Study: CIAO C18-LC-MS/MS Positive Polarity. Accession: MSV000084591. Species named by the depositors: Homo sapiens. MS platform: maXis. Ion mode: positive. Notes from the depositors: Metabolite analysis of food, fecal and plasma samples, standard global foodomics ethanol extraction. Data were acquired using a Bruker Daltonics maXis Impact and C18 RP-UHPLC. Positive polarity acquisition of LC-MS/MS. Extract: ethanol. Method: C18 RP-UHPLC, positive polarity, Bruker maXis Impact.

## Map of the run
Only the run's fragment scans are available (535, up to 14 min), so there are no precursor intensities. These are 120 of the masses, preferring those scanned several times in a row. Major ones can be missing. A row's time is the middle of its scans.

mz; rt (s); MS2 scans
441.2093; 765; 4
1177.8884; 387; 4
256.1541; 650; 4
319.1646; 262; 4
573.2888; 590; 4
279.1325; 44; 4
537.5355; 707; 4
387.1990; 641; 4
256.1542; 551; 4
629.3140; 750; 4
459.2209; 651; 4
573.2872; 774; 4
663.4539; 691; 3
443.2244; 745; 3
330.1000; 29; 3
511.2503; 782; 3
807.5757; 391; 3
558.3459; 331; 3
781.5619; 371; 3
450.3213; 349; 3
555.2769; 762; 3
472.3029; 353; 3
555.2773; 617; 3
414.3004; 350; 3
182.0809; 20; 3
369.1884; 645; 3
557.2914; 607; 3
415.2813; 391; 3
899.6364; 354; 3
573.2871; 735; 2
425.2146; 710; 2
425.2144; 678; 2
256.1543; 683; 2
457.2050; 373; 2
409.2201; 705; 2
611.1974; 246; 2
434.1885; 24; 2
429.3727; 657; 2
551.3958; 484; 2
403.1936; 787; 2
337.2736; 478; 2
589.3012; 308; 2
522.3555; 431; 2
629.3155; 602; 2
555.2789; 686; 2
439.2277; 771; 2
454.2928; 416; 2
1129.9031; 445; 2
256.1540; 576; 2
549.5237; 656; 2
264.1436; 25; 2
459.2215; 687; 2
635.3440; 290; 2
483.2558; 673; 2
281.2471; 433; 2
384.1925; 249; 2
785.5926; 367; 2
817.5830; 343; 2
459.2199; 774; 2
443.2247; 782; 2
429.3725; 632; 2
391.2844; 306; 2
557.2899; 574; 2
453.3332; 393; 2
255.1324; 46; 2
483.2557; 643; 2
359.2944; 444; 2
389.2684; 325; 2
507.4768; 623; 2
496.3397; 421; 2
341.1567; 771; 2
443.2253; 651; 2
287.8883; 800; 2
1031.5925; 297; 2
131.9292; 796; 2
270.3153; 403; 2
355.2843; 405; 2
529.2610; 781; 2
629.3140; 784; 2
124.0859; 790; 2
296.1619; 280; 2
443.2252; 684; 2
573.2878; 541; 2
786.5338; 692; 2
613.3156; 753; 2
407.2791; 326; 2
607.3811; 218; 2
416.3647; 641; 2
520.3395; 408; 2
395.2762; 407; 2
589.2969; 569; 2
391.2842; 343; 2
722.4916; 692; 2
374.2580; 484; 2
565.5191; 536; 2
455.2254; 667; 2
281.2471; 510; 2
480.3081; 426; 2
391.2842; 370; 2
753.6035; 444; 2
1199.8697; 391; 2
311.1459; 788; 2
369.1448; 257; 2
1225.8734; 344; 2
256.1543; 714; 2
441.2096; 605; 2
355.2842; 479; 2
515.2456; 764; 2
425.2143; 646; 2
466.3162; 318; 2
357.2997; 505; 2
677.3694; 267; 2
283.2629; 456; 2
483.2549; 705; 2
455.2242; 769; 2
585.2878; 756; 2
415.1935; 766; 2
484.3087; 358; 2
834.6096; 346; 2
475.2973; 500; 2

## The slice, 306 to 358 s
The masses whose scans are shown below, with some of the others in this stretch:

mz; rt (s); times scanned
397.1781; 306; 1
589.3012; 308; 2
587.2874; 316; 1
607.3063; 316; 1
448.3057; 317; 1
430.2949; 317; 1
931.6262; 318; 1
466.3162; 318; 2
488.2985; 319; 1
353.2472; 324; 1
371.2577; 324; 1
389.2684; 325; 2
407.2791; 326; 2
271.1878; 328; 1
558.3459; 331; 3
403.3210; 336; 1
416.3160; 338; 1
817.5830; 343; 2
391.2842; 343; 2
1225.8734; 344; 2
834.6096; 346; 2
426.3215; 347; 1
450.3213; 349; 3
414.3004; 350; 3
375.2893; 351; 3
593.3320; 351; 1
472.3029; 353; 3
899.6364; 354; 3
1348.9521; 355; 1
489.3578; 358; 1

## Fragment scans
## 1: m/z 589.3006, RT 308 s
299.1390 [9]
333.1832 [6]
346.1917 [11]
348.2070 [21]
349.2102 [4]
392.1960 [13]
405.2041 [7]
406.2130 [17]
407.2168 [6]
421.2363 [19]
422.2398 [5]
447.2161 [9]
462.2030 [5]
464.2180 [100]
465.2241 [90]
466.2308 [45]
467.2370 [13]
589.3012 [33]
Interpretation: C33H41N4O6+; most likely C33H40N4O6 as [M+H]+. No structure assigned. Class: Tetrapyrroles and derivatives.
Peaks:
  333.1832 C23H25O2+
  346.1917 C24H26O2+•
  348.2070 C24H28O2+•
  392.1960 C23H26N3O3+
  405.2041 C26H29O4+
  447.2161 C28H31O5+
  462.2030 C31H28NO3+
  464.2180 C28H32O6+•
  465.2241 C28H33O6+
  466.2308 C26H32N3O5+
  589.3012 C33H41N4O6+ precursor
Chance of each structure for C33H40N4O6 [M+H]+:
  0.13 CC=C1C(=CC2=NC(=Cc3[nH]c(CC4NC(=O)C(CC)=C4C)c(C)c3CCC(=O)O)C(CCC(=O)O)=C2C)NC(=O)C1C (in silico)
  0.87 not listed

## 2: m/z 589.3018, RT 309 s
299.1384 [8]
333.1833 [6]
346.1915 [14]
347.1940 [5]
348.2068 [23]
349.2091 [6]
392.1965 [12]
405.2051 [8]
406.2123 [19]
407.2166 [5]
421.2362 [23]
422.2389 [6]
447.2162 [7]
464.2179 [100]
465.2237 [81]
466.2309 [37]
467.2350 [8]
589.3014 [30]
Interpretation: C33H41N4O6+; most likely C33H40N4O6 as [M+H]+. No structure assigned. Class: Tetrapyrroles and derivatives.
Peaks:
  299.1384 C17H19N2O3+
  333.1833 C23H25O2+
  346.1915 C24H26O2+•
  348.2068 C24H28O2+•
  405.2051 C26H29O4+
  464.2179 C28H32O6+•
  466.2309 C26H32N3O5+
  589.3014 C33H41N4O6+ precursor
Chance of each structure for C33H40N4O6 [M+H]+:
  0.13 CC=C1C(=CC2=NC(=Cc3[nH]c(CC4NC(=O)C(CC)=C4C)c(C)c3CCC(=O)O)C(CCC(=O)O)=C2C)NC(=O)C1C (in silico)
  0.87 not listed

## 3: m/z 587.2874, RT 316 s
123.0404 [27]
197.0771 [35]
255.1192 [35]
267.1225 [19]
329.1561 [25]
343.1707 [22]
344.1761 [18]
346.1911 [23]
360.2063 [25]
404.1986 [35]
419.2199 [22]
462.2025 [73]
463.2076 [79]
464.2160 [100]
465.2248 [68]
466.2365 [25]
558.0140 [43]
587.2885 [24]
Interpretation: C33H39N4O6+; most likely C33H38N4O6 as [M+H]+. No structure assigned. Class: Tetrapyrroles and derivatives. This scan alone may not settle the call.
Peaks:
  329.1561 C14H23N3O6+•
  344.1761 C24H24O2+•
  346.1911 C24H26O2+•
  360.2063 C23H26N3O+
  404.1986 C29H26NO+
  462.2025 C28H30O6+•
  463.2076 C26H29N3O5+•
  464.2160 C26H30N3O5+
  465.2248 C28H33O6+
  466.2365 C31H32NO3+
  587.2885 C33H39N4O6+ precursor
Chance of each structure for C33H38N4O6 [M+H]+:
  0.18 C=CC1=C(C)C(Cc2[nH]c(C=c3[nH]c(=CC4=NC(=O)C(C)C4=CC)c(C)c3CCC(=O)O)c(CCC(=O)O)c2C)NC1=O
  0.82 not listed

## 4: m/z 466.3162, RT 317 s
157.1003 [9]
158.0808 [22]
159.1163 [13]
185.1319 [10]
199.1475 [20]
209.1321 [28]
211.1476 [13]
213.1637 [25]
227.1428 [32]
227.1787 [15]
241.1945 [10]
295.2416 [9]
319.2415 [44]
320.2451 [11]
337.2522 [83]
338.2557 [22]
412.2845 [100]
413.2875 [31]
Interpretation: Neutral formula C26H43NO6 ([M+H]+); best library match glycocholic acid, SMILES C12(C)C(O)CC3C(C(O)CC4CC(O)CCC43C)C1CCC2C(C)CCC(=O)NCC(=O)O. Class: Lipids and lipid-like molecules > Steroids and steroid derivatives.
Peaks:
  157.1003 C12H13+
  158.0808 C7H12NO3+ (*C(C)CCC(=O)NCC(=O)O)
  159.1163 C12H15+
  185.1319 C14H17+
  199.1475 C15H19+
  209.1321 C16H17+
  211.1476 C16H19+
  213.1637 C16H21+
  227.1428 C16H19O+
  227.1787 C17H23+
  241.1945 C18H25+
  319.2415 C24H31+
  337.2522 C24H33O+

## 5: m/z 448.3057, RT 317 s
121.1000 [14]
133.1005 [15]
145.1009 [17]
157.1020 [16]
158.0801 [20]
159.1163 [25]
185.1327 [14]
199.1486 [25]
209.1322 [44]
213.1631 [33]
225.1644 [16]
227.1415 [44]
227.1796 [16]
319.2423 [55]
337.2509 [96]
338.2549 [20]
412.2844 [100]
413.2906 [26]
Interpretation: Elutes with scan 4, and together they fit one molecule, C26H43NO6, as [M+H]+ there and [M+H-H2O]+ here. That would make the ion C26H42NO5+.
Peaks:
  133.1005 C10H13+
  145.1009 C11H13+
  158.0801 C7H12NO3+
  159.1163 C12H15+
  209.1322 C16H17+
  213.1631 C16H21+
  227.1415 C16H19O+
  337.2509 C24H33O+

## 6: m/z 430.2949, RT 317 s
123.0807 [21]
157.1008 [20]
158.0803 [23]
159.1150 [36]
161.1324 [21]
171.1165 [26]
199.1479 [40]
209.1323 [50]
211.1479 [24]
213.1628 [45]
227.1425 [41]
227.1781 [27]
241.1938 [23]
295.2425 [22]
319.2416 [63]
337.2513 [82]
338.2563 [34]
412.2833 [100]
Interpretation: Appears at about the same time as scan 4, and together they fit one molecule, C26H43NO6, as [M+H]+ there and [M+H-2H2O]+ here. The ion is then C26H40NO4+.
Peaks:
  157.1008 C12H13+
  158.0803 C7H12NO3+
  161.1324 C12H17+
  171.1165 C13H15+
  199.1479 C15H19+
  209.1323 C16H17+
  211.1479 C16H19+
  213.1628 C16H21+
  227.1425 C16H19O+
  227.1781 C17H23+
  241.1938 C18H25+
  319.2416 C24H31+
  337.2513 C24H33O+ (C2H7NO3 lost)
  412.2833 C26H38NO3+ (H2O lost)

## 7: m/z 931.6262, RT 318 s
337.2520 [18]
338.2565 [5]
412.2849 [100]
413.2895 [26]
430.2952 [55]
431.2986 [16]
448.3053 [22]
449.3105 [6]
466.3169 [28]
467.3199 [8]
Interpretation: Elutes with scan 4, and together they fit one molecule, C26H43NO6, as [M+H]+ there and [2M+H]+ here. That would make the ion C52H87N2O12+.
Peaks:
  337.2520 C24H33O+
  412.2849 C29H36N2+•
  430.2952 C29H38N2O+•
  448.3053 C29H40N2O2+•
  466.3169 C29H42N2O3+•

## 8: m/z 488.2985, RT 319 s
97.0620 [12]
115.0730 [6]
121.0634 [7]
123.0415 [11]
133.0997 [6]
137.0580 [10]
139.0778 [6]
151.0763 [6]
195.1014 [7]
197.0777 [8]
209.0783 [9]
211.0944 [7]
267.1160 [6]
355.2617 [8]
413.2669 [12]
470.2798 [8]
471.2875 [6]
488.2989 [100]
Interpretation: Comes out with scan 4, and the two masses fit one molecule, C26H43NO6, as [M+H]+ there and [M+Na]+ here. The ion is then C26H43NNaO6+.
Peaks:
  97.0620 C4H10NaO+
  121.0634 C8H9O+
  133.0997 C10H13+
  355.2617 C24H35O2+
  413.2669 C26H37O4+
  488.2989 C26H43NNaO6+ precursor

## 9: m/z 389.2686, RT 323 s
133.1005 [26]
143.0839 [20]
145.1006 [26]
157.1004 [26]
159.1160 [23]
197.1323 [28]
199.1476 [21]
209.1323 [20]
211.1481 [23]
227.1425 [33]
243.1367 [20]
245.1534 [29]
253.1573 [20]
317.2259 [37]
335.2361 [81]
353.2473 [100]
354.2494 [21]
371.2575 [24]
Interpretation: Composition C24H37O4+; not identified further. Class: Steroids and steroid derivatives.
Peaks:
  133.1005 C10H13+
  143.0839 C11H11+
  145.1006 C11H13+
  157.1004 C12H13+
  159.1160 C12H15+
  197.1323 C15H17+
  199.1476 C15H19+
  209.1323 C16H17+
  211.1481 C16H19+
  227.1425 C16H19O+
  243.1367 C16H19O2+
  245.1534 C16H21O2+
  317.2259 C24H29+
  335.2361 C24H31O+ (3 H2O lost)
  371.2575 C24H35O3+ (H2O lost)

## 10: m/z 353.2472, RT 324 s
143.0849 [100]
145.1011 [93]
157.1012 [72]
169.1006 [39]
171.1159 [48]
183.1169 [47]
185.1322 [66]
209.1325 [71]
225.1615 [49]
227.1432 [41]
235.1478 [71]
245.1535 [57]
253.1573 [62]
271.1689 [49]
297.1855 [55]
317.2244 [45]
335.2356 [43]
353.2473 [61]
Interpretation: Composition C24H33O2+; not identified further. Class: Steroids and steroid derivatives. May be an in-source fragment.
Peaks:
  143.0849 C11H11+
  145.1011 C11H13+
  157.1012 C12H13+
  169.1006 C13H13+
  171.1159 C13H15+
  183.1169 C14H15+
  185.1322 C14H17+
  209.1325 C16H17+
  235.1478 C18H19+
  253.1573 C18H21O+
  271.1689 C18H23O2+ (C6H10 lost)
  317.2244 C24H29+ (2 H2O lost)
  335.2356 C24H31O+ (H2O lost)
  353.2473 C24H33O2+ precursor

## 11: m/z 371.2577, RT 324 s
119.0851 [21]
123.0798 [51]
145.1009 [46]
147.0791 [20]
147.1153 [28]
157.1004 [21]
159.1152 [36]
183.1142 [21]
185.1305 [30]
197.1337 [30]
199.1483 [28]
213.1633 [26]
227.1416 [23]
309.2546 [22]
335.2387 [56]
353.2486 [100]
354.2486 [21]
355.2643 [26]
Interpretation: Composition C24H35O3+; not identified further. This scan alone may not settle the call.

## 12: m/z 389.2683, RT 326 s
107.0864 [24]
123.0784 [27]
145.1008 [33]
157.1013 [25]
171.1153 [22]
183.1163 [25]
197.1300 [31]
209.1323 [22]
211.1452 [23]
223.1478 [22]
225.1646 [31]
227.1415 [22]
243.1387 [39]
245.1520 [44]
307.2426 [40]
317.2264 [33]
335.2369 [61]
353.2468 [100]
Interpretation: [M+H-H2O]+ of C24H38O5; best candidate, uncertain: 3-alpha-7-beta-12-keto, CC(CCC(=O)O)C1CCC2C3C(O)CC4CC(O)CCC4(C)C3CC(=O)C12C.

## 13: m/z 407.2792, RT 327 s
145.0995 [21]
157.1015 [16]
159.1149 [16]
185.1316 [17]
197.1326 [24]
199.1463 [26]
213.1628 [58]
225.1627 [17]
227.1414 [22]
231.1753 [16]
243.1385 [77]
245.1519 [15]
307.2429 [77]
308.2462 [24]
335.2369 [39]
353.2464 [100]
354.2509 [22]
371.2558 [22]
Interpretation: Appears at about the same time as scan 12, and together they fit one molecule, C24H38O5, as [M+H-H2O]+ there and [M+H]+ here. So this ion is probably C24H39O5+.

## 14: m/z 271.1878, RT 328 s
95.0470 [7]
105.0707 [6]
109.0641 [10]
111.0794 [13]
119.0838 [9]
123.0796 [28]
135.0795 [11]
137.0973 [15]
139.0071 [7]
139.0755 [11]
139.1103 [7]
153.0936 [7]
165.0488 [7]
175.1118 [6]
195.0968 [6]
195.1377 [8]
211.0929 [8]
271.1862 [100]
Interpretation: Fragments with one fitting formula: 109.0641 C7H9O+.

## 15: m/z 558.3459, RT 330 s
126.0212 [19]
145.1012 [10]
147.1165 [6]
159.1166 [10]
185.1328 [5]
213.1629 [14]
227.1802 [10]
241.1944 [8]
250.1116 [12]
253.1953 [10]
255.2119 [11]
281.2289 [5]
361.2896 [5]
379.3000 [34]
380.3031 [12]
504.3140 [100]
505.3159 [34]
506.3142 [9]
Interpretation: C29H52NO7S+; most likely C29H51NO7S as [M+H]+. No structure assigned.

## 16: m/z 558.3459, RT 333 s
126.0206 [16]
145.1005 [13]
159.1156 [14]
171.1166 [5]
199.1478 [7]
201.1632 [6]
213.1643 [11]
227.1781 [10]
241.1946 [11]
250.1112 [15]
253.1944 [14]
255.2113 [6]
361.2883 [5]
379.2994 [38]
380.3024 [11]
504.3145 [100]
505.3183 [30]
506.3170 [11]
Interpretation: C29H52NO7S+; most likely C29H51NO7S as [M+H]+. No structure assigned.

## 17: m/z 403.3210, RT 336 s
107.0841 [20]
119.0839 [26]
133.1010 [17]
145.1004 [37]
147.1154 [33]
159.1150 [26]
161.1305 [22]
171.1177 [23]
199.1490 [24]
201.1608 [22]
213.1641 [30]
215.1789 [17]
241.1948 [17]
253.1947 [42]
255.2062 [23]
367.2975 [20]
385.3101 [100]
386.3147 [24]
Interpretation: C26H43O3+; most likely C26H42O3 as [M+H]+. No structure assigned.

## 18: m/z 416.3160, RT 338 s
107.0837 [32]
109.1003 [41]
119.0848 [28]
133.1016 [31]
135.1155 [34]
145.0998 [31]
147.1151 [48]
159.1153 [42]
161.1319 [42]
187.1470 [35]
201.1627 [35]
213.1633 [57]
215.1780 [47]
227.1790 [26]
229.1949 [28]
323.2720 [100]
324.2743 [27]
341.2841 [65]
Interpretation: [M+H-H2O]+ of C26H43NO4; probably Glycolithocholic acid, CC(CCC(=O)NCC(=O)O)C1CCC2C3CCC4CC(O)CCC4(C)C3CCC12C or a near isomer. Class: Steroids and steroid derivatives.
Peaks:
  109.1003 C8H13+
  119.0848 C9H11+
  135.1155 C10H15+
  145.0998 C11H13+
  159.1153 C12H15+
  161.1319 C12H17+
  187.1470 C14H19+
  201.1627 C15H21+
  213.1633 C16H21+
  215.1780 C16H23+
  227.1790 C17H23+
  229.1949 C17H25+
  323.2720 C24H35+ (C2H7NO3 lost)
Chance of each structure:
  0.31 Glycolithocholic acid, CC(CCC(=O)NCC(=O)O)C1CCC2C3CCC4CC(O)CCC4(C)C3CCC12C as [M+H-H2O]+
  0.03 CC(CCC(=O)NCC(=O)O)C1CCC2C3CCC4CC=CCC4(C)C3CCC12C as [M+H]+ (in silico)
  0.66 not listed

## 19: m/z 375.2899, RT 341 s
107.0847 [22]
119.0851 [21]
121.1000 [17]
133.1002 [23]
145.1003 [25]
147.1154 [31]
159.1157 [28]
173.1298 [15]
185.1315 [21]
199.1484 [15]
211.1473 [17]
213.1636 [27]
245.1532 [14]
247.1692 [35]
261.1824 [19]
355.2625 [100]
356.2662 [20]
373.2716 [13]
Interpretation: Composition C24H39O3+; not identified further. Class: Steroids and steroid derivatives.
Peaks:
  107.0847 C8H11+
  119.0851 C9H11+
  133.1002 C10H13+
  145.1003 C11H13+
  147.1154 C11H15+
  159.1157 C12H15+
  185.1315 C14H17+
  213.1636 C16H21+
  245.1532 C16H21O2+

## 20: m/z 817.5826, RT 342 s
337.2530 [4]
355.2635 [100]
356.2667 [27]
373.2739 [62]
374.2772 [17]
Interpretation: Best ion formula, uncertain: C48H81O10+. This scan alone may not settle the call.

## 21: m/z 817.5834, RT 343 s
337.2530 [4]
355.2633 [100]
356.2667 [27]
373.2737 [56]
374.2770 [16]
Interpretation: Best ion formula, uncertain: C48H81O10+. This scan alone may not settle the call.

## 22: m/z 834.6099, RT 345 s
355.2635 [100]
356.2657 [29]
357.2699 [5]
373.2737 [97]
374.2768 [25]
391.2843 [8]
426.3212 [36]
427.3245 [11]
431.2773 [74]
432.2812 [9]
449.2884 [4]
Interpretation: Composition C48H84NO10+; not identified further.

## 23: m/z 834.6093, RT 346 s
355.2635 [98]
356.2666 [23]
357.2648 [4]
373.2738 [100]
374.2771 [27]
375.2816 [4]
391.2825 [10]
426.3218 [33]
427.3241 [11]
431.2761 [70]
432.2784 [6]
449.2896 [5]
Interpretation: Composition C48H84NO10+; not identified further.

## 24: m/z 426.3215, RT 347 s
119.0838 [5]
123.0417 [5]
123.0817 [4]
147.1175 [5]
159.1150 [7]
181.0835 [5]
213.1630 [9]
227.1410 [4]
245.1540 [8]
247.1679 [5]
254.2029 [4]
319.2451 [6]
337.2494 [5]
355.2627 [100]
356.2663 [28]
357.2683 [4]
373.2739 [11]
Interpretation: C24H44NO5+; most likely C24H40O5 as [M+NH4]+. No structure assigned. Class: Steroids and steroid derivatives. This scan alone may not settle the call.
Peaks:
  213.1630 C16H21+
  227.1410 C16H19O+
  355.2627 C24H35O2+
Chance of each structure for C24H40O5 [M+NH4]+:
  0.18 Muricholic acid, CC(CCC(=O)O)C1CCC2C3C(O)C(O)C4CC(O)CCC4(C)C3CCC12C
  0.07 cholic acid, CC(CCC(=O)O)C1CCC2C3C(O)CC4CC(O)CCC4(C)C3CC(O)C12C
  0.75 not listed

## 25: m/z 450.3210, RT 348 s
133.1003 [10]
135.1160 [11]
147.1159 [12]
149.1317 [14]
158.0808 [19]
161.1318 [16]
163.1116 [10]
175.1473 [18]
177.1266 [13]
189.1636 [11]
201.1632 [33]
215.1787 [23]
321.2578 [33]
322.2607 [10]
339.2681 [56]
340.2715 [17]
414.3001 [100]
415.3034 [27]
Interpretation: Composition C26H44NO5+; not identified further. May be an in-source fragment.

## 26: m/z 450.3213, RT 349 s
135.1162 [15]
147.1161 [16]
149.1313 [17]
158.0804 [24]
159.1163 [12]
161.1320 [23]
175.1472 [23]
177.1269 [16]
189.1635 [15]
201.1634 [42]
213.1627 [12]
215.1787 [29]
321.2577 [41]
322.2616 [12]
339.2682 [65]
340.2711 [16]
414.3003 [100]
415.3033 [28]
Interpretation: Composition C26H44NO5+; not identified further. Class: Steroids and steroid derivatives. May be an in-source fragment.
Peaks:
  135.1162 C10H15+
  147.1161 C11H15+
  149.1313 C11H17+
  158.0804 C7H12NO3+
  159.1163 C12H15+
  161.1320 C12H17+
  175.1472 C13H19+
  177.1269 C12H17O+
  189.1635 C14H21+
  201.1634 C15H21+
  213.1627 C16H21+
  215.1787 C16H23+

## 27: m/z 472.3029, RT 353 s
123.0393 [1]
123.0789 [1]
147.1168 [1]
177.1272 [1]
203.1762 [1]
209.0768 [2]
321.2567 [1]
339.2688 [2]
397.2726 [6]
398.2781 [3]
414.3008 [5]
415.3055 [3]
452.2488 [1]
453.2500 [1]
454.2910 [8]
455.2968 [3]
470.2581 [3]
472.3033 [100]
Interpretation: [M+Na]+ of C26H43NO5; best candidate, uncertain: glycodeoxycholic acid, CC(CCC(=O)NCC(=O)O)C1CCC2C3CCC4CC(O)CCC4(C)C3CC(O)C12C. Class: Steroids and steroid derivatives.
Peaks:
  147.1168 C11H15+
  177.1272 C12H17O+
  321.2567 C24H33+
  397.2726 C26H37O3+
  415.3055 C26H41NO3+•
  454.2910 C26H41NNaO4+ (H2O lost)
  472.3033 C26H43NNaO5+ precursor
Chance of each structure for C26H43NO5 [M+Na]+:
  0.59 glycodeoxycholic acid, CC(CCC(=O)NCC(=O)O)C1CCC2C3CCC4CC(O)CCC4(C)C3CC(O)C12C
  0.03 CC(CCC(=O)NCC(=O)O)C1CCC2C3C(O)CC4CCCCC4(C)C3CC(O)C12C (in silico)
  0.38 not listed

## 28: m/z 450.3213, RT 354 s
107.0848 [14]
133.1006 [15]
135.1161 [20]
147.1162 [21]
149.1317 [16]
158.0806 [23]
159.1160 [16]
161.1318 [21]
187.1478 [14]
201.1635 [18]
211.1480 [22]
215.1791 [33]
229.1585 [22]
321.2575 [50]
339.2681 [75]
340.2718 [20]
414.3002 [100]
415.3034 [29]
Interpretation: Comes out with scan 27, and together they fit one molecule, C26H43NO5, as [M+Na]+ there and [M+H]+ here. So this ion is probably C26H44NO5+.
Peaks:
  107.0848 C8H11+
  133.1006 C10H13+
  135.1161 C10H15+
  147.1162 C11H15+
  149.1317 C11H17+
  158.0806 C7H12NO3+
  159.1160 C12H15+
  161.1318 C12H17+
  187.1478 C14H19+
  201.1635 C15H21+
  211.1480 C16H19+
  215.1791 C16H23+
  229.1585 C16H21O+

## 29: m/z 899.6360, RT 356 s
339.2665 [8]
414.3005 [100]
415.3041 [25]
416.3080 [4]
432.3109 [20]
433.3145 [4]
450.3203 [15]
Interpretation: Composition C52H87N2O10+; not identified further. Class: Steroids and steroid derivatives.
Peaks:
  339.2665 C24H35O+
  414.3005 C29H38N2+•
  432.3109 C29H40N2O+•
  450.3203 C26H44NO5+

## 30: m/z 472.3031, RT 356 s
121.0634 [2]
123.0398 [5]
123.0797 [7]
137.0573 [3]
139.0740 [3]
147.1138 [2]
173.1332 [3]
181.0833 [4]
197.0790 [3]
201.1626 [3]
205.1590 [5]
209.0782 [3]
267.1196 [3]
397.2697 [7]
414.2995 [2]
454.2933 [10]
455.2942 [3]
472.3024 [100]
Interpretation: Best ion formula, uncertain: C26H43NNaO5+. Class: Steroids and steroid derivatives.
Peaks:
  121.0634 C8H9O+
  139.0740 C8H11O2+
  201.1626 C15H21+
  267.1196 C12H20NaO5+
  397.2697 C24H38NaO3+ (C2H5NO2 lost)
  414.2995 C26H40NO3+
  472.3024 C26H43NNaO5+ precursor
Chance of each structure for C26H43NO5 [M+Na]+:
  0.11 glycodeoxycholic acid, CC(CCC(=O)NCC(=O)O)C1CCC2C3CCC4CC(O)CCC4(C)C3CC(O)C12C
  0.08 Glycohyodeoxycholic acid, CC(CCC(=O)NCC(=O)O)C1CCC2C3CC(O)C4CC(O)CCC4(C)C3CCC12C
  0.04 CC(CCC(=O)O)C1CCC2C3C(O)CC4CC(OC(=O)CN)CCC4(C)C3CCC12C
  0.03 CC(CCC(=O)O)C1CCC2C3CCC4CC(OC(=O)CN)CCC4(C)C3CC(O)C12C
  0.74 not listed

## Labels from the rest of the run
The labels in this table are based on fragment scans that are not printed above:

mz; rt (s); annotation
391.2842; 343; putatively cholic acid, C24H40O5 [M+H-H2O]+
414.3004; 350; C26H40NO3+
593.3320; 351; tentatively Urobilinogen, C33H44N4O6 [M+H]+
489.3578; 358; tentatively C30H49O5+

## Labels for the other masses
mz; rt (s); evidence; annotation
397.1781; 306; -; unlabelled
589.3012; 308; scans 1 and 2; probably C33H40N4O6 [M+H]+
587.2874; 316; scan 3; probably C33H38N4O6 [M+H]+
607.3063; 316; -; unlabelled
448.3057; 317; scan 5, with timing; probably [M+H-H2O]+ of the molecule that gives 466.3162 (putatively glycocholic acid)
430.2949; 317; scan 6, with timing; probably [M+H-2H2O]+ of the molecule that gives 466.3162 (putatively glycocholic acid)
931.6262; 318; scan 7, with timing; probably [2M+H]+ of the molecule that gives 466.3162 (putatively glycocholic acid)
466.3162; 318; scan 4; putatively glycocholic acid, C26H43NO6 [M+H]+
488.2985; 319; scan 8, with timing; probably [M+Na]+ of the molecule that gives 466.3162 (putatively glycocholic acid)
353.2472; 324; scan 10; C24H33O2+
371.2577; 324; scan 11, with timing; probably [M+H-2H2O]+ of the molecule that gives 389.2684 (tentatively 3-alpha-7-beta-12-keto)
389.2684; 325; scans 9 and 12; tentatively 3-alpha-7-beta-12-keto, C24H38O5 [M+H-H2O]+
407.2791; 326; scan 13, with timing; probably [M+H]+ of the molecule that gives 389.2684 (tentatively 3-alpha-7-beta-12-keto)
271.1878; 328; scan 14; unlabelled
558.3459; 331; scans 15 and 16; probably C29H51NO7S [M+H]+
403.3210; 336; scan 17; probably C26H42O3 [M+H]+
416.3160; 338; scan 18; likely Glycolithocholic acid or an isomer, C26H43NO4 [M+H-H2O]+
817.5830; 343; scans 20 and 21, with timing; probably [2M+H]+ of the molecule that gives 391.2842 (putatively cholic acid)
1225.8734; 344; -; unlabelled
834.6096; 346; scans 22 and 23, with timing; probably [2M+NH4]+ of the molecule that gives 391.2842 (putatively cholic acid)
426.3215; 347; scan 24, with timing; probably [M+NH4]+ of the molecule that gives 391.2842 (putatively cholic acid)
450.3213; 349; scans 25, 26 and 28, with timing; probably [M+H]+ of the molecule that gives 472.3029 (tentatively glycodeoxycholic acid)
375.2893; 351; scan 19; C24H39O3+
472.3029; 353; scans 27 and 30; tentatively glycodeoxycholic acid, C26H43NO5 [M+Na]+
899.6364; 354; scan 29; C52H87N2O10+
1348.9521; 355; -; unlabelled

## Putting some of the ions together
- At 318 s, 5 masses probably come from one molecule, putatively glycocholic acid (C26H43NO6): 466.3162 [M+H]+, 488.2985 [M+Na]+, 448.3057 [M+H-H2O]+, 430.2949 [M+H-2H2O]+ and 931.6262 [2M+H]+.
- At 325 s, 3 masses probably come from one molecule, tentatively 3-alpha-7-beta-12-keto (C24H38O5): 389.2684 [M+H-H2O]+, 407.2791 [M+H]+ and 371.2577 [M+H-2H2O]+.
- At 343 s, 4 masses probably come from one molecule, putatively cholic acid (C24H40O5): 391.2842 [M+H-H2O]+, 426.3215 [M+NH4]+, 817.5830 [2M+H]+ and 834.6096 [2M+NH4]+.
- At 353 s, 2 masses probably come from one molecule, tentatively glycodeoxycholic acid (C26H43NO5): 472.3029 [M+Na]+ and 450.3213 [M+H]+.